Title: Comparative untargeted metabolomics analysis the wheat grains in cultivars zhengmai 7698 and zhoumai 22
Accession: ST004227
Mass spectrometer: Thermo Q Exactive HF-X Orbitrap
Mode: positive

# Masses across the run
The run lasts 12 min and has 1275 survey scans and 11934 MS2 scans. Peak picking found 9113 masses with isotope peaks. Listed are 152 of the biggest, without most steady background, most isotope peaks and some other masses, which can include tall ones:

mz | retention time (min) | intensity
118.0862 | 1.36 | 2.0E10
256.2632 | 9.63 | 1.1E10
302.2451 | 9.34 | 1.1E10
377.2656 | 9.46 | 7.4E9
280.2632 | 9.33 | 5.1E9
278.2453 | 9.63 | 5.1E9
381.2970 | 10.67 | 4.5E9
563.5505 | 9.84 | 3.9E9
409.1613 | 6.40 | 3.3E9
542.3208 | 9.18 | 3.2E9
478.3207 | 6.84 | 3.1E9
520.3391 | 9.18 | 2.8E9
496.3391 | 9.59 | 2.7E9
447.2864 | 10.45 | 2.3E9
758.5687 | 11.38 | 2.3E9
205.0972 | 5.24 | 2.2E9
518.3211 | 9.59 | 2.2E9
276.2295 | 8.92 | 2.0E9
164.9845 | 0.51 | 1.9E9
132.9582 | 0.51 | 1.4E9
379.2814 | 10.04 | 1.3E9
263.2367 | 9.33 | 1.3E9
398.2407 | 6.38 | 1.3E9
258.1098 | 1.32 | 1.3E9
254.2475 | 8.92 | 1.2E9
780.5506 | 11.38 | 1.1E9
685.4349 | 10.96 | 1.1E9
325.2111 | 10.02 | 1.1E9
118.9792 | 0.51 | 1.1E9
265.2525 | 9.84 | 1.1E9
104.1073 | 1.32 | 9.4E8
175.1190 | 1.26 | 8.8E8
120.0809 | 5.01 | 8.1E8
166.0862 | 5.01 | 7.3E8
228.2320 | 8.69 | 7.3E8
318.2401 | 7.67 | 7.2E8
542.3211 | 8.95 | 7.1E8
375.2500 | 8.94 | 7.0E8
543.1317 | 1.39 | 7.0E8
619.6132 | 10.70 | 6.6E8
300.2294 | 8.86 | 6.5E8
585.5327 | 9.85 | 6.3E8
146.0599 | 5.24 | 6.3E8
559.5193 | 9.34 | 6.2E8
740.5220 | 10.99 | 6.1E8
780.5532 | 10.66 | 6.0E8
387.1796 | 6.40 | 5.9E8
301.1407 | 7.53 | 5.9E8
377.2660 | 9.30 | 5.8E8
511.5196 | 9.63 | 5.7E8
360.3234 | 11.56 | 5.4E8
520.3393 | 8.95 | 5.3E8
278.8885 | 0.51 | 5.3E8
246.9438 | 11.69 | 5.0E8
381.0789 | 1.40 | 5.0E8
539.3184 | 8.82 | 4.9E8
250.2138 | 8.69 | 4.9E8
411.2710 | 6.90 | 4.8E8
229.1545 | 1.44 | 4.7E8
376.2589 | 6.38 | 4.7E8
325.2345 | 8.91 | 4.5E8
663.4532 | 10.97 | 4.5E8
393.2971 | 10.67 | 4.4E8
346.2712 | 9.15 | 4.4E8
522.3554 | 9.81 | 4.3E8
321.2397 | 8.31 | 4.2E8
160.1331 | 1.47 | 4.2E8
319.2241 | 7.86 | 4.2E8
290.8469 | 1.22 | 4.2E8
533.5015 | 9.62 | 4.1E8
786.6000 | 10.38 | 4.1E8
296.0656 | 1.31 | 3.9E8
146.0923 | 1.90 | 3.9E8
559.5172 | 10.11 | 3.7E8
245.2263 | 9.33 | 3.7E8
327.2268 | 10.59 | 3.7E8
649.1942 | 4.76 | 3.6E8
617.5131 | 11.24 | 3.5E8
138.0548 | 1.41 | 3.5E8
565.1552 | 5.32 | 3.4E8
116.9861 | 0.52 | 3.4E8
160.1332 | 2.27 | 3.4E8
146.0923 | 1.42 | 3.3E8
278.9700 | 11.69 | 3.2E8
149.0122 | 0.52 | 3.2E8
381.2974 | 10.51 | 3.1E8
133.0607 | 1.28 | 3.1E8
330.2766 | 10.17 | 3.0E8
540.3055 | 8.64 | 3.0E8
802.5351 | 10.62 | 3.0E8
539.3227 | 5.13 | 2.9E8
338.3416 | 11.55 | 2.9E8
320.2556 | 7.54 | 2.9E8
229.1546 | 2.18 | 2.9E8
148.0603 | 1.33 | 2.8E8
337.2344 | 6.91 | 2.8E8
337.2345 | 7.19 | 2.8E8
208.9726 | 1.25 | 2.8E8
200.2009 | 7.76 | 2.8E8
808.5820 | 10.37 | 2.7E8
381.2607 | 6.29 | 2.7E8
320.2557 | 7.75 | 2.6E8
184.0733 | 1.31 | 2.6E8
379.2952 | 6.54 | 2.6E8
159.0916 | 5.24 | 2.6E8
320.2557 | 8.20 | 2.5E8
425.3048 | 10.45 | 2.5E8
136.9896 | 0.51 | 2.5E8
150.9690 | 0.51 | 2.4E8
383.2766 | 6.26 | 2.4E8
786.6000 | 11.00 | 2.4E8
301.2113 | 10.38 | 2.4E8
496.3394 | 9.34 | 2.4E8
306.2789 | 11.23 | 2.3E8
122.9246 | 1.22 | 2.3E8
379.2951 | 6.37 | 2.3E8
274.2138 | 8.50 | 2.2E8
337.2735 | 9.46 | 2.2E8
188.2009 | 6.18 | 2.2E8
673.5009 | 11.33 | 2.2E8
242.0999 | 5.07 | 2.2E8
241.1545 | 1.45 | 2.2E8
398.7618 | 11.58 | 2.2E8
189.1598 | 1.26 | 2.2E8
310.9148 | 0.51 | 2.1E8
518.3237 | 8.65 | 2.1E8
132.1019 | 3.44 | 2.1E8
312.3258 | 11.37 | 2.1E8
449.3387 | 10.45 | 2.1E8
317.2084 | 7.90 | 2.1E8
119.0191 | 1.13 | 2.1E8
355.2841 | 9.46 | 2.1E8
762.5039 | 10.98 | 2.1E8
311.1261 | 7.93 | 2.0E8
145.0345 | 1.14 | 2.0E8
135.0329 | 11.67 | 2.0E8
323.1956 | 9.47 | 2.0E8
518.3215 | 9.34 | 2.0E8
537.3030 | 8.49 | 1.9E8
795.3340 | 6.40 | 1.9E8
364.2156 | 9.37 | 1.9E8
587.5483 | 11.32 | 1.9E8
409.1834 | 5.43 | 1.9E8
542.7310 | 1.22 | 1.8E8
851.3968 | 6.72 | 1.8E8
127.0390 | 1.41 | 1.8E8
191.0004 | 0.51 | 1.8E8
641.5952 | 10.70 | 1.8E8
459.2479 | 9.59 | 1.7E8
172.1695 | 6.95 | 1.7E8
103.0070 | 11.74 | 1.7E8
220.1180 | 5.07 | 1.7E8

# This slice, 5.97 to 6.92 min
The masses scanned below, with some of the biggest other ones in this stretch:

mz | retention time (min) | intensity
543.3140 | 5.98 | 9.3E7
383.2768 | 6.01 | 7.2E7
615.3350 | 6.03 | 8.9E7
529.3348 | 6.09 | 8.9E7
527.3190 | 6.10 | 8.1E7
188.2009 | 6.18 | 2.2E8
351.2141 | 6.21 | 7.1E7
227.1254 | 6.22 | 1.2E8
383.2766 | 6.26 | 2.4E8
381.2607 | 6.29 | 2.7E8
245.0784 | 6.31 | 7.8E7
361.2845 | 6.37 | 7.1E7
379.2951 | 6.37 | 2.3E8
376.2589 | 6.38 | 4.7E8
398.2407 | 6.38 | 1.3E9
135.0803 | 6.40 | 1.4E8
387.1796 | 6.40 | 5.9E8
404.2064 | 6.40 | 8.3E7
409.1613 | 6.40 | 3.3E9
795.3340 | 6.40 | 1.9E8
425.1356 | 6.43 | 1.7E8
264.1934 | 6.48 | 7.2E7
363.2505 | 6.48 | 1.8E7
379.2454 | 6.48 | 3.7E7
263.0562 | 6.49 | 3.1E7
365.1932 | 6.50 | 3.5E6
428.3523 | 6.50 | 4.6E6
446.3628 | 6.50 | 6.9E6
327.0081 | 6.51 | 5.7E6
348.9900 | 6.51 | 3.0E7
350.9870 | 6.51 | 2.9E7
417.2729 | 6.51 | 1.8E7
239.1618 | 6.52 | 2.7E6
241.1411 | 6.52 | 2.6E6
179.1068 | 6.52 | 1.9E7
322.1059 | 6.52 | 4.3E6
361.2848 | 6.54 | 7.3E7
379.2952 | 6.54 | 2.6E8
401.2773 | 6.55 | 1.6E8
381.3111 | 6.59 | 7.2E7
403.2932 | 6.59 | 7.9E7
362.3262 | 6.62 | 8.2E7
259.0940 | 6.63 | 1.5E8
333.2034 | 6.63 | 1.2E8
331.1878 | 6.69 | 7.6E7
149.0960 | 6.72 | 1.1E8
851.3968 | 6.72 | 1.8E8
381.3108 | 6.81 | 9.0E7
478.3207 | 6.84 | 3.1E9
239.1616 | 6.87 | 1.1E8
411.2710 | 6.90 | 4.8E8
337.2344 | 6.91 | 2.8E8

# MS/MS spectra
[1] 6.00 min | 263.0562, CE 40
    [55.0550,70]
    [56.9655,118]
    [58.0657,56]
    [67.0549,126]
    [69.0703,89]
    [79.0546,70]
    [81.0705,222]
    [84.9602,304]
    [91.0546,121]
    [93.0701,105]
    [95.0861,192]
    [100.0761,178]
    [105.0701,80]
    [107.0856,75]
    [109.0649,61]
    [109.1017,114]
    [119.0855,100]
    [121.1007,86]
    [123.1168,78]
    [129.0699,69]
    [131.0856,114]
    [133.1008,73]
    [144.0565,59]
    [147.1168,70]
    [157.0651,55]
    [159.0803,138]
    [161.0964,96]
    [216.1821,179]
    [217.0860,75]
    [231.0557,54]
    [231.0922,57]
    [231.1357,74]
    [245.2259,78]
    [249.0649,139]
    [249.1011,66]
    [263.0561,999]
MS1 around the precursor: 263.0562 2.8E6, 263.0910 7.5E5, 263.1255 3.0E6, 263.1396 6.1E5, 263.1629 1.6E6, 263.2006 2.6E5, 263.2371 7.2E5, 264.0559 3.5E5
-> By mass alone: 131.0856 C10H11+, 129.0699 C10H9+, 119.0855 C9H11+, 109.0649 C7H9O+, 107.0856 C8H11+, 105.0701 C8H9+, 100.0761 C5H10NO+, 93.0701 C7H9+, 91.0546 C7H7+, 79.0546 C6H7+, 67.0549 C5H7+, 58.0657 C3H8N+, 55.0550 C4H7+. The spectrum may be mixed.

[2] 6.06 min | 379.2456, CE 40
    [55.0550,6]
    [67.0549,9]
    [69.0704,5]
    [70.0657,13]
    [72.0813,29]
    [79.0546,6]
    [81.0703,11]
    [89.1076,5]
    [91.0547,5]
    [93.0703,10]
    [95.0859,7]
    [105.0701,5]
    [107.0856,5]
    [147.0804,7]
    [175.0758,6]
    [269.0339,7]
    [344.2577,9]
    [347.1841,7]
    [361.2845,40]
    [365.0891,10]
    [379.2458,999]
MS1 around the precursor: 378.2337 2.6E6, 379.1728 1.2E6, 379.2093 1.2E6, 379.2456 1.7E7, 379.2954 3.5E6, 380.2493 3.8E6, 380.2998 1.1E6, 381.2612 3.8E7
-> By mass alone: 107.0856 C8H11+, 105.0701 C8H9+, 95.0859 C7H11+, 93.0703 C7H9+, 91.0547 C7H7+, 89.1076 C4H13N2+, 81.0703 C6H9+, 79.0546 C6H7+, 72.0813 C4H10N+, 70.0657 C4H8N+, 69.0704 C5H9+, 67.0549 C5H7+, 55.0550 C4H7+.

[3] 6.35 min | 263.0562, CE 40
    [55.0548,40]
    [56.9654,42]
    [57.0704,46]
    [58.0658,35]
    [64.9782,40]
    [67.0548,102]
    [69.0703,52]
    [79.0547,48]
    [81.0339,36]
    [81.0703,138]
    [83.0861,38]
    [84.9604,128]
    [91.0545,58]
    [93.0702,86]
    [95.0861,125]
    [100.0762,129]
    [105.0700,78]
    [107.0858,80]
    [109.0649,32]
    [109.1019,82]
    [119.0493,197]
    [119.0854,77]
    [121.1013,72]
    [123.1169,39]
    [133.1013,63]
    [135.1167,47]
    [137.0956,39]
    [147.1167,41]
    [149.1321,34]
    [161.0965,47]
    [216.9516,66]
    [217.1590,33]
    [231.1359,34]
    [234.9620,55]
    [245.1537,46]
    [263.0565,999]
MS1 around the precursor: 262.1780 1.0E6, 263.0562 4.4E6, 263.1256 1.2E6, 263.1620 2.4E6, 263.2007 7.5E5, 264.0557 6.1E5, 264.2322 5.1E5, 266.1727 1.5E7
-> By mass alone: 119.0854 C9H11+, 109.0649 C7H9O+, 105.0700 C8H9+, 100.0762 C5H10NO+, 93.0702 C7H9+, 91.0545 C7H7+, 81.0339 C5H5O+, 79.0547 C6H7+, 67.0548 C5H7+, 58.0658 C3H8N+, 57.0704 C4H9+, 55.0548 C4H7+. The spectrum may be mixed.

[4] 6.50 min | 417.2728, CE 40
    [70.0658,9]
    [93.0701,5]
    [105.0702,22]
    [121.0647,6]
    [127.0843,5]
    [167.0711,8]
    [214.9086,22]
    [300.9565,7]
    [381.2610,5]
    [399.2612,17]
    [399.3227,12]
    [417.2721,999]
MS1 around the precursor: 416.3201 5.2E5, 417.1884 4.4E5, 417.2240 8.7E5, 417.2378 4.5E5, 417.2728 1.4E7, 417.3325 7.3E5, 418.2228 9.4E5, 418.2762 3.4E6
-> The ion is C22H38N2NaO4+. This ion alone may not settle the call.

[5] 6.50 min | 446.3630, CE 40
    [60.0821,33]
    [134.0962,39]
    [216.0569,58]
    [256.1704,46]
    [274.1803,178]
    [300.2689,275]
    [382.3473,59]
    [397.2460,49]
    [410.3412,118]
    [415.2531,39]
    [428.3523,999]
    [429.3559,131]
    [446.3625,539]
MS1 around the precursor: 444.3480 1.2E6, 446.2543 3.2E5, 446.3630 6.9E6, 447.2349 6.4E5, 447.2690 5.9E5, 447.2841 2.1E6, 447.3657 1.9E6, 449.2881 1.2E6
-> The ion is C28H48NO3+. Estimated probability 1.00.
Peak formulas, by exact mass: m/z 446.3625 C28H48NO3+ (precursor); m/z 428.3523 C28H46NO2+ (H2O lost); m/z 410.3412 C28H44NO+ (2 H2O lost); m/z 382.3473 C27H44N+ (CH2O2 + H2O lost); m/z 300.2689 C21H34N+; m/z 274.1803 C17H24NO2+

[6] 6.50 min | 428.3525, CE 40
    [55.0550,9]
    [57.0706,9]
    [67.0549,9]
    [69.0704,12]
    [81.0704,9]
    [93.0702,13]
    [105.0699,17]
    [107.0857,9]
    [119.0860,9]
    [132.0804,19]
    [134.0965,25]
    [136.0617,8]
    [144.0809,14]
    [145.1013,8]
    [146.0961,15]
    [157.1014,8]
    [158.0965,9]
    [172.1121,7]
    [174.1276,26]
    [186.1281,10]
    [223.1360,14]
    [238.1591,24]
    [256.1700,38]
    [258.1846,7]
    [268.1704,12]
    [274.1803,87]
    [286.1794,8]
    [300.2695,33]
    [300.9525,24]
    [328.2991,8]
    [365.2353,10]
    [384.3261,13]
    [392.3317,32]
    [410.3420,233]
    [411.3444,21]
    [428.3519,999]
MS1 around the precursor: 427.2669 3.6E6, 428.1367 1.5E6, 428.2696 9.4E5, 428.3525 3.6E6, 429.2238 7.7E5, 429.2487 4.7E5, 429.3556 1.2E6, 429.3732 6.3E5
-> Ion formula probably C28H46NO2+. Estimated probability 0.81.
Peak formulas, by exact mass: m/z 428.3519 C28H46NO2+ (precursor); m/z 410.3420 C28H44NO+ (H2O lost); m/z 392.3317 C28H42N+ (2 H2O lost); m/z 384.3261 C26H42NO+ (C2H4O lost); m/z 300.2695 C21H34N+; m/z 274.1803 C17H24NO2+; m/z 256.1700 C17H22NO+; m/z 186.1281 C13H16N+; m/z 174.1276 C12H16N+; m/z 146.0961 C10H12N+; m/z 144.0809 C10H10N+; m/z 134.0965 C9H12N+; m/z 132.0804 C9H10N+; m/z 105.0699 C8H9+; m/z 93.0702 C7H9+; m/z 81.0704 C6H9+; m/z 69.0704 C5H9+; m/z 55.0550 C4H7+

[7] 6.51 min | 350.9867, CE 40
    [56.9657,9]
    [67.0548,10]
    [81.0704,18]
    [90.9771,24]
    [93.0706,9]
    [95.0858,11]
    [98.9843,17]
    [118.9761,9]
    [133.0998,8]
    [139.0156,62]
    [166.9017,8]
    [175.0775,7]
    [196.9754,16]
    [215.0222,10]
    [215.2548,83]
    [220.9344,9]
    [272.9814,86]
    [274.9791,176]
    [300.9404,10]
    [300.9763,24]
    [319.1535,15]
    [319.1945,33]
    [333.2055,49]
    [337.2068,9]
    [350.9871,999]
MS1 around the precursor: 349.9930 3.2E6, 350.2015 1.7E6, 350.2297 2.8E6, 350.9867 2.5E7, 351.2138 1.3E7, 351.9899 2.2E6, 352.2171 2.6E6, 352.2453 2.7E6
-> Ion formula probably C9H18Cl3NaO4P+. What was isolated is the M+2 isotope of that ion.

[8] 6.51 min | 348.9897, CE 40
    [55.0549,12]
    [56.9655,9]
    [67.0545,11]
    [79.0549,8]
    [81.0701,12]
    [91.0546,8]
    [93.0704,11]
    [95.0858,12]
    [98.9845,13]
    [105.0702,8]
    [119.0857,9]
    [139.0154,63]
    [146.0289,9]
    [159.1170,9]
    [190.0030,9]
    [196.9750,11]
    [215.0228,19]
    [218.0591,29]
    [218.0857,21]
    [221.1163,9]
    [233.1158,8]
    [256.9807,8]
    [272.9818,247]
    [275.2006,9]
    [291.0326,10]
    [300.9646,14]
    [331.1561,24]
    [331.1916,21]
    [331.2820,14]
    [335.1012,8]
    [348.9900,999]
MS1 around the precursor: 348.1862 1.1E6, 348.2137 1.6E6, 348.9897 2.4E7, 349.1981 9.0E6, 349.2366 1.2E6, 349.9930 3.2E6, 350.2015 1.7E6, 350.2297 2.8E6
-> Tentatively Tris(1-chloro-2-propyl)phosphate, CC(CCl)OP(=O)(OC(C)CCl)OC(C)CCl or a related isomer (C9H18Cl3O4P, [M+Na]+). Estimated probability 0.69. Class: Organic phosphoric acids and derivatives.
Possible structures for C9H18Cl3O4P [M+Na]+ (probability): 0.44 Tris(1-chloro-2-propyl)phosphate, CC(CCl)OP(=O)(OC(C)CCl)OC(C)CCl; 0.07 Tris(3-chloropropyl) phosphate, O=P(OCCCCl)(OCCCCl)OCCCCl; 0.06 bis(1-chloropropan-2-yl) 2-chloropropyl phosphate, CC(Cl)COP(=O)(OC(C)CCl)OC(C)CCl; 0.06 Tris(2-chloropropyl) phosphate, CC(Cl)COP(=O)(OCC(C)Cl)OCC(C)Cl; 0.37 other
Peak formulas, by exact mass: m/z 348.9900 C9H18Cl3NaO4P+ (precursor); m/z 291.0326 C9H18Cl2O4P+ (ClNa lost); m/z 272.9818 C6H13Cl2NaO4P+ (C3H5Cl lost); m/z 95.0858 C7H11+; m/z 93.0704 C7H9+; m/z 81.0701 C6H9+; m/z 67.0545 C5H7+; m/z 55.0549 C4H7+

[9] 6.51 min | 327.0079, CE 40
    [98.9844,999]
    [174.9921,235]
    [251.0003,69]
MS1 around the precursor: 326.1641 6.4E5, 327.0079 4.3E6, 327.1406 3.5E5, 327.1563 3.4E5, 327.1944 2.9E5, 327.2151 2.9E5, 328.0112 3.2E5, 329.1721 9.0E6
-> Appears at about the same time as scan 8, and together they fit one molecule, C9H18Cl3O4P, as [M+Na]+ there and [M+H]+ here. The ion is then C9H19Cl3O4P+.
Possible structures for C9H18Cl3O4P [M+H]+ (probability): 0.38 Tris(2-chloropropyl) phosphate, CC(Cl)COP(=O)(OCC(C)Cl)OCC(C)Cl; 0.17 Tris(1-chloro-2-propyl)phosphate, CC(CCl)OP(=O)(OC(C)CCl)OC(C)CCl; 0.06 bis(1-chloropropan-2-yl) 2-chloropropyl phosphate, CC(Cl)COP(=O)(OC(C)CCl)OC(C)CCl; 0.04 1-chloropropan-2-yl bis(2-chloropropyl) phosphate, CC(Cl)COP(=O)(OCC(C)Cl)OC(C)CCl; 0.04 Tris(3-chloropropyl) phosphate, O=P(OCCCCl)(OCCCCl)OCCCCl; 0.31 other

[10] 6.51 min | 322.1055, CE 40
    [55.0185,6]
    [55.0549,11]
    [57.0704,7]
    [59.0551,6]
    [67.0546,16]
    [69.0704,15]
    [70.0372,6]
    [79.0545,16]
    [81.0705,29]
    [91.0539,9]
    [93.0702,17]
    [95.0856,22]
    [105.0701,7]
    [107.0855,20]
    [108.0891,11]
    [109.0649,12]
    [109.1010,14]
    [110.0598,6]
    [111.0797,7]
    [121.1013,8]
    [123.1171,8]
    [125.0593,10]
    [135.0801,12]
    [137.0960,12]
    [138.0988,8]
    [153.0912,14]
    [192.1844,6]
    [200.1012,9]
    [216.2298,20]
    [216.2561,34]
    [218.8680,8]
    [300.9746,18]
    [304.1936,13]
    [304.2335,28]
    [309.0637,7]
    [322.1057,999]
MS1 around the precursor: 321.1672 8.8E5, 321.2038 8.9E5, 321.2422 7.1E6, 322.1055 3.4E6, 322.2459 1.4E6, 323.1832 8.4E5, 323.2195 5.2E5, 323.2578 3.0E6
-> By mass alone: 123.1171 C9H15+, 121.1013 C9H13+, 109.1010 C8H13+, 109.0649 C7H9O+, 107.0855 C8H11+, 105.0701 C8H9+, 95.0856 C7H11+, 93.0702 C7H9+, 91.0539 C7H7+, 81.0705 C6H9+, 79.0545 C6H7+, 69.0704 C5H9+, 67.0546 C5H7+, 57.0704 C4H9+, 55.0549 C4H7+, 55.0185 C3H3O+.

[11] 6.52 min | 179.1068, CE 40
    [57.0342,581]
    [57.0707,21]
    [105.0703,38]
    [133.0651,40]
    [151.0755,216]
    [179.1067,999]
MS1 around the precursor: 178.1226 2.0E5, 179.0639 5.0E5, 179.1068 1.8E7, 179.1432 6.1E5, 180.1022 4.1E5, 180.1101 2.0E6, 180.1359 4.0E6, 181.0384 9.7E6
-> C11H15O2+; most likely C11H14O2 as [M+H]+. No structure assigned. Estimated probability 0.99.
Peak formulas, by exact mass: m/z 179.1067 C11H15O2+ (precursor); m/z 151.0755 C9H11O2+ (C2H4 lost); m/z 133.0651 C9H9O+ (C2H6O lost); m/z 105.0703 C8H9+ (C3H6O2 lost); m/z 57.0342 C3H5O+

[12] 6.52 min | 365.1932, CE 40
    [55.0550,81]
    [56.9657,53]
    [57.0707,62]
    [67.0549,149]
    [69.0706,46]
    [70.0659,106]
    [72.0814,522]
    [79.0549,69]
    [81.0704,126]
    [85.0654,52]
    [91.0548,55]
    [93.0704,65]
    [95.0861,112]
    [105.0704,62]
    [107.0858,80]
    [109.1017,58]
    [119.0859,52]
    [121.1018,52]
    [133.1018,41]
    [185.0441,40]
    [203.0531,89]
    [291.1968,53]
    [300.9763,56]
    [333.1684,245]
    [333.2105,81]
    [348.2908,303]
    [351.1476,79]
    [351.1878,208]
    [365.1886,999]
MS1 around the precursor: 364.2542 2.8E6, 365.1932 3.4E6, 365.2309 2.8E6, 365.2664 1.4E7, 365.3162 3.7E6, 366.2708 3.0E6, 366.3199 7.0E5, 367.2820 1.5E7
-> Mass differences fit CH4O to 333.1684. By mass alone: 133.1018 C10H13+, 121.1018 C9H13+, 119.0859 C9H11+, 109.1017 C8H13+, 107.0858 C8H11+, 105.0704 C8H9+, 95.0861 C7H11+, 93.0704 C7H9+, 91.0548 C7H7+, 85.0654 C5H9O+, 81.0704 C6H9+, 79.0549 C6H7+, 72.0814 C4H10N+, 70.0659 C4H8N+, 69.0706 C5H9+, 67.0549 C5H7+, 55.0550 C4H7+. The spectrum may be mixed.

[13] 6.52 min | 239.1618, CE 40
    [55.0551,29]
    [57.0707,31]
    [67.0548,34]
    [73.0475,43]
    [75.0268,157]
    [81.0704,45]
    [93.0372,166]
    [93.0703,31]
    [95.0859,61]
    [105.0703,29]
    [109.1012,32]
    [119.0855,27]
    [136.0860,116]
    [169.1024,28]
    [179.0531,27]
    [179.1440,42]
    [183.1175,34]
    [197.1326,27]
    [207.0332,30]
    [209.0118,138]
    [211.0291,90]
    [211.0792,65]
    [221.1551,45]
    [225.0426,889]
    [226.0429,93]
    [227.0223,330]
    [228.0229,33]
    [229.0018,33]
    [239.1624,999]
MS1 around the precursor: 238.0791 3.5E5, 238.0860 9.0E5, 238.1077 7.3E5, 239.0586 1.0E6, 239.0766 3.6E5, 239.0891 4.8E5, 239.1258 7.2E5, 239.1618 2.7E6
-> Reads as siloxane background ion. Estimated probability 0.95. The spectrum may be mixed.

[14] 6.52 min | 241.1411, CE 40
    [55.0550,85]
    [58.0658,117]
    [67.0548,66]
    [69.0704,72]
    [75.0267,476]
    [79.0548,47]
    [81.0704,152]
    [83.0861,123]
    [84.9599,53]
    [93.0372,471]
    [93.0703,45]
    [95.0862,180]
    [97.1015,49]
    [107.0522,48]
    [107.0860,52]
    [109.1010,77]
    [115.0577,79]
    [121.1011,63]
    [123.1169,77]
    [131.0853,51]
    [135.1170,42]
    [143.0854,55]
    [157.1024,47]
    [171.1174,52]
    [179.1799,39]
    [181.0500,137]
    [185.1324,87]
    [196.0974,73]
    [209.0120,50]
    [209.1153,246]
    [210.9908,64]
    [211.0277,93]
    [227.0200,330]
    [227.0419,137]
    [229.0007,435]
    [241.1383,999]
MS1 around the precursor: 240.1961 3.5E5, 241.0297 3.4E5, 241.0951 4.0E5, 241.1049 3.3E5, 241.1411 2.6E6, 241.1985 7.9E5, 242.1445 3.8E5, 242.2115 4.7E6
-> Mass differences fit CH4O to 209.1153. By mass alone: 97.1015 C7H13+, 83.0861 C6H11+, 69.0704 C5H9+, 58.0658 C3H8N+, 55.0550 C4H7+.

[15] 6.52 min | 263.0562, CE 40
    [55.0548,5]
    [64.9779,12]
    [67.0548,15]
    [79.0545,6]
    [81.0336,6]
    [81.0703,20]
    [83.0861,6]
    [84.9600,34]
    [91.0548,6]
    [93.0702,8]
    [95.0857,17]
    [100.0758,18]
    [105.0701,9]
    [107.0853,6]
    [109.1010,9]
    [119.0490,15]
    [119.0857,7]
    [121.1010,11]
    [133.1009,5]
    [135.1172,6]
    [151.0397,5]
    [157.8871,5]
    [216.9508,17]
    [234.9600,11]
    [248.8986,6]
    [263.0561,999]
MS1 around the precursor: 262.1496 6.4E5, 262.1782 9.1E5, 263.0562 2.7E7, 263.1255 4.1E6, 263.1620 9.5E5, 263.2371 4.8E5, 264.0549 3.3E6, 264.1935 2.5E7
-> By mass alone: 121.1010 C9H13+, 119.0857 C9H11+, 109.1010 C8H13+, 107.0853 C8H11+, 105.0701 C8H9+, 93.0702 C7H9+, 91.0548 C7H7+, 81.0336 C5H5O+, 79.0545 C6H7+, 67.0548 C5H7+, 55.0548 C4H7+.

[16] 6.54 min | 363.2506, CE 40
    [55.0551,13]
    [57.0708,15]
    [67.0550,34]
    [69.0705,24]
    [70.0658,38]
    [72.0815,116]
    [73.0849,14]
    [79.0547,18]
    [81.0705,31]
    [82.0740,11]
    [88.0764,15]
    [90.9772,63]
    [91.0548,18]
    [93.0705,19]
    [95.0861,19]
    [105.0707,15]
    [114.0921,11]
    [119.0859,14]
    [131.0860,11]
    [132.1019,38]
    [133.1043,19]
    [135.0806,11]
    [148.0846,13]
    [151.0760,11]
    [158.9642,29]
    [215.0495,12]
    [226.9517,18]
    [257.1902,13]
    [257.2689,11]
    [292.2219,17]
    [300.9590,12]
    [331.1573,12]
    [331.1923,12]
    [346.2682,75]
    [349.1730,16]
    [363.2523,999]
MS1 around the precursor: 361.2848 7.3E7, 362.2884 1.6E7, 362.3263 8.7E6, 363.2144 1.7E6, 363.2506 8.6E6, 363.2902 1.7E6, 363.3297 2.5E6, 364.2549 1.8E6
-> By mass alone: 151.0760 C9H11O2+, 135.0806 C9H11O+, 131.0860 C10H11+, 119.0859 C9H11+, 114.0921 C6H12NO+, 105.0707 C8H9+, 95.0861 C7H11+, 93.0705 C7H9+, 91.0548 C7H7+, 88.0764 C4H10NO+, 81.0705 C6H9+, 79.0547 C6H7+, 72.0815 C4H10N+, 70.0658 C4H8N+, 69.0705 C5H9+, 67.0550 C5H7+. The spectrum may be mixed.

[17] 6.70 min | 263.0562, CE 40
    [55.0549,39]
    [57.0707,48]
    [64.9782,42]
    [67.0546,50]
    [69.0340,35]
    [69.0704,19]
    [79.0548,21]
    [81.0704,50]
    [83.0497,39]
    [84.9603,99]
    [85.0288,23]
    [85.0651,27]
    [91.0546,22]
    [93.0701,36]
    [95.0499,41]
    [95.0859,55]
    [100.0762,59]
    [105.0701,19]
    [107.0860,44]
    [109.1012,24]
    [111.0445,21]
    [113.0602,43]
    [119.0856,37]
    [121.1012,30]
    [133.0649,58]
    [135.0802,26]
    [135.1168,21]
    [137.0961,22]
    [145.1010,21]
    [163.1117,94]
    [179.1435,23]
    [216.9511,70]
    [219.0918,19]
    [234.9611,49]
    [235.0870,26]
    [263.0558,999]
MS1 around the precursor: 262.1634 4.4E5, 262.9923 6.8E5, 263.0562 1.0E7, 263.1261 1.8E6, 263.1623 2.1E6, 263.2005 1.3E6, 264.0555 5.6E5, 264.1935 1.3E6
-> By mass alone: 119.0856 C9H11+, 111.0445 C6H7O2+, 105.0701 C8H9+, 100.0762 C5H10NO+, 95.0499 C6H7O+, 93.0701 C7H9+, 91.0546 C7H7+, 85.0288 C4H5O2+, 83.0497 C5H7O+, 79.0548 C6H7+, 69.0340 C4H5O+, 67.0546 C5H7+, 55.0549 C4H7+.

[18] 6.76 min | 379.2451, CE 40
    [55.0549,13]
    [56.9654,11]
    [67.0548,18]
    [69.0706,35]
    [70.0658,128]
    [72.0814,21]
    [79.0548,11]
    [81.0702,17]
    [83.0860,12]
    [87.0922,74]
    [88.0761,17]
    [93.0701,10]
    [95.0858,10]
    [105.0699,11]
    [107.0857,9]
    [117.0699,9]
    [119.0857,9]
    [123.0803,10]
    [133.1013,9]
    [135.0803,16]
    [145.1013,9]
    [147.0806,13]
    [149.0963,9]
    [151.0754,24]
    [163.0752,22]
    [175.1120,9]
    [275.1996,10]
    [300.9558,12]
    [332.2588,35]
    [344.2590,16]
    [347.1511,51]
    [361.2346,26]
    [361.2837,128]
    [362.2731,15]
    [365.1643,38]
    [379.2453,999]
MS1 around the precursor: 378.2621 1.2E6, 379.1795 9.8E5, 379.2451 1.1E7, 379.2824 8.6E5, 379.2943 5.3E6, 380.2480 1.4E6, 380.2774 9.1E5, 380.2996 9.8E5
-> Mass differences fit H2O to 361.2346. By mass alone: 149.0963 C10H13O+, 145.1013 C11H13+, 133.1013 C10H13+, 119.0857 C9H11+, 117.0699 C9H9+, 107.0857 C8H11+, 105.0699 C8H9+, 95.0858 C7H11+, 93.0701 C7H9+, 88.0761 C4H10NO+, 87.0922 C4H11N2+, 83.0860 C6H11+, 81.0702 C6H9+, 79.0548 C6H7+, 72.0814 C4H10N+, 70.0658 C4H8N+, 69.0706 C5H9+, 67.0548 C5H7+, 55.0549 C4H7+.

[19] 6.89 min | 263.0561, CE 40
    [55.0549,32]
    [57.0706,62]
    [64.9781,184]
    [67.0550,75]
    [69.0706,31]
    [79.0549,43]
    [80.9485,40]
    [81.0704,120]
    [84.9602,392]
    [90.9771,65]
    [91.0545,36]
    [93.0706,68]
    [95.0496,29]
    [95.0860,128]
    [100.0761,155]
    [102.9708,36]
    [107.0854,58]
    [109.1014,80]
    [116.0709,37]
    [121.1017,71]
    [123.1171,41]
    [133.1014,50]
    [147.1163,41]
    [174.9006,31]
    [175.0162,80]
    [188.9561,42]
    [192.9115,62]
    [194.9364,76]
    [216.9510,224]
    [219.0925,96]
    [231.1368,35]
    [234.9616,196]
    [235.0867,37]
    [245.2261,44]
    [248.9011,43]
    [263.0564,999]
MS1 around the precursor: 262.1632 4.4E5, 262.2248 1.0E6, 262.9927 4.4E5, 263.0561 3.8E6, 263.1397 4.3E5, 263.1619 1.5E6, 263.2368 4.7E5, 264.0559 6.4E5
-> By mass alone: 116.0709 C5H10NO2+, 107.0854 C8H11+, 100.0761 C5H10NO+, 95.0496 C6H7O+, 93.0706 C7H9+, 91.0545 C7H7+, 79.0549 C6H7+, 67.0550 C5H7+, 57.0706 C4H9+, 55.0549 C4H7+.

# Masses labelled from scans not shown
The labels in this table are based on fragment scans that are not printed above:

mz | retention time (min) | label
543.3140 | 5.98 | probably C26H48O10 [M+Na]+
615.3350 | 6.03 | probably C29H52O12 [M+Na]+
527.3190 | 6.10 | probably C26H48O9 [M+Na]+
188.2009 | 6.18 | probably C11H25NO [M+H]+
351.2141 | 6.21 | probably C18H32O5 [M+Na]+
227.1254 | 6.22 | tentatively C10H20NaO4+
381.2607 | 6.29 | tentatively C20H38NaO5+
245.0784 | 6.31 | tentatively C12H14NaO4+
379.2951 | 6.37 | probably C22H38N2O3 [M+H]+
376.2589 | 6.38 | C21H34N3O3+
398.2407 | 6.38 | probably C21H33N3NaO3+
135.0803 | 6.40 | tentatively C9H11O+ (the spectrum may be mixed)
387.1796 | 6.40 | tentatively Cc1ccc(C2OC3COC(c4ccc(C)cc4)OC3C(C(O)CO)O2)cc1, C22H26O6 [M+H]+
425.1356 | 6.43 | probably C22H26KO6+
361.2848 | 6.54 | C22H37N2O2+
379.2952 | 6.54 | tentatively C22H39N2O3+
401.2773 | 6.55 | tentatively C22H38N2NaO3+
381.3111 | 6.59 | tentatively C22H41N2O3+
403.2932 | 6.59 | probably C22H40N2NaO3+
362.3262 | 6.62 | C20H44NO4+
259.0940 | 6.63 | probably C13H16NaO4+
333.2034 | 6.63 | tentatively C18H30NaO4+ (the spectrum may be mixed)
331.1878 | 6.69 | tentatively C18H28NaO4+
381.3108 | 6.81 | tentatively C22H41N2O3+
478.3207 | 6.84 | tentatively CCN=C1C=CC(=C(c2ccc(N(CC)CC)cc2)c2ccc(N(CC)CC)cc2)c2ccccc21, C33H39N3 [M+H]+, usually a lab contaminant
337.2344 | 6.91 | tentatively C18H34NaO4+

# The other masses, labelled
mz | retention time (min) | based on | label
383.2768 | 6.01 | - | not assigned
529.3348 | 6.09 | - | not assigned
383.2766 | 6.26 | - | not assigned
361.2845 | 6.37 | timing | probably [M+H-H2O]+ of the molecule that gives 379.2951 (C22H38N2O3)
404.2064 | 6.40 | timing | probably [M+NH4]+ of the molecule that gives 387.1796 (C22H26O6)
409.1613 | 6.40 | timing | probably [M+Na]+ of the molecule that gives 387.1796 (C22H26O6)
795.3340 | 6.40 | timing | probably [2M+Na]+ of the molecule that gives 387.1796 (C22H26O6)
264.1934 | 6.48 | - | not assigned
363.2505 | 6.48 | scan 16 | not assigned
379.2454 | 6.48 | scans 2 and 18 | not assigned
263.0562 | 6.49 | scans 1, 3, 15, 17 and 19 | not assigned
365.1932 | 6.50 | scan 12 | not assigned
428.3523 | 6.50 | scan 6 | tentatively C28H46NO2+
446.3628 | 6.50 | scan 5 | C28H48NO3+
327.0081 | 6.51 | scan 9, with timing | probably [M+H]+ of the molecule that gives 348.9900 (tentatively Tris(1-chloro-2-propyl)phosphate or an isomer), usually a lab contaminant
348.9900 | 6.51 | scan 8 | tentatively Tris(1-chloro-2-propyl)phosphate or an isomer, C9H18Cl3O4P [M+Na]+, usually a lab contaminant
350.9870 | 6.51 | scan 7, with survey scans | probably an isotope peak of 348.9900
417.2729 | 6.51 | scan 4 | probably C22H38N2NaO4+
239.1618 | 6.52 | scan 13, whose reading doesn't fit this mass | not assigned
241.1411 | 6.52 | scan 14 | not assigned
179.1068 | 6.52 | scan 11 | probably C11H14O2 [M+H]+
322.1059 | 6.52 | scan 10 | not assigned
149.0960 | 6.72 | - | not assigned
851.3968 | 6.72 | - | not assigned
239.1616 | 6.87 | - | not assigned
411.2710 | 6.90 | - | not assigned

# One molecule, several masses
- At 6.37 min, 2 masses probably come from one molecule, C22H38N2O3: 379.2951 [M+H]+ and 361.2845 [M+H-H2O]+.
- At 6.40 min, 4 masses probably come from one molecule, tentatively Cc1ccc(C2OC3COC(c4ccc(C)cc4)OC3C(C(O)CO)O2)cc1 (C22H26O6): 387.1796 [M+H]+, 409.1613 [M+Na]+, 404.2064 [M+NH4]+ and 795.3340 [2M+Na]+.
- At 6.51 min, 2 masses probably come from one molecule, tentatively Tris(1-chloro-2-propyl)phosphate or an isomer (C9H18Cl3O4P), usually a lab contaminant: 348.9900 [M+Na]+ and 327.0081 [M+H]+.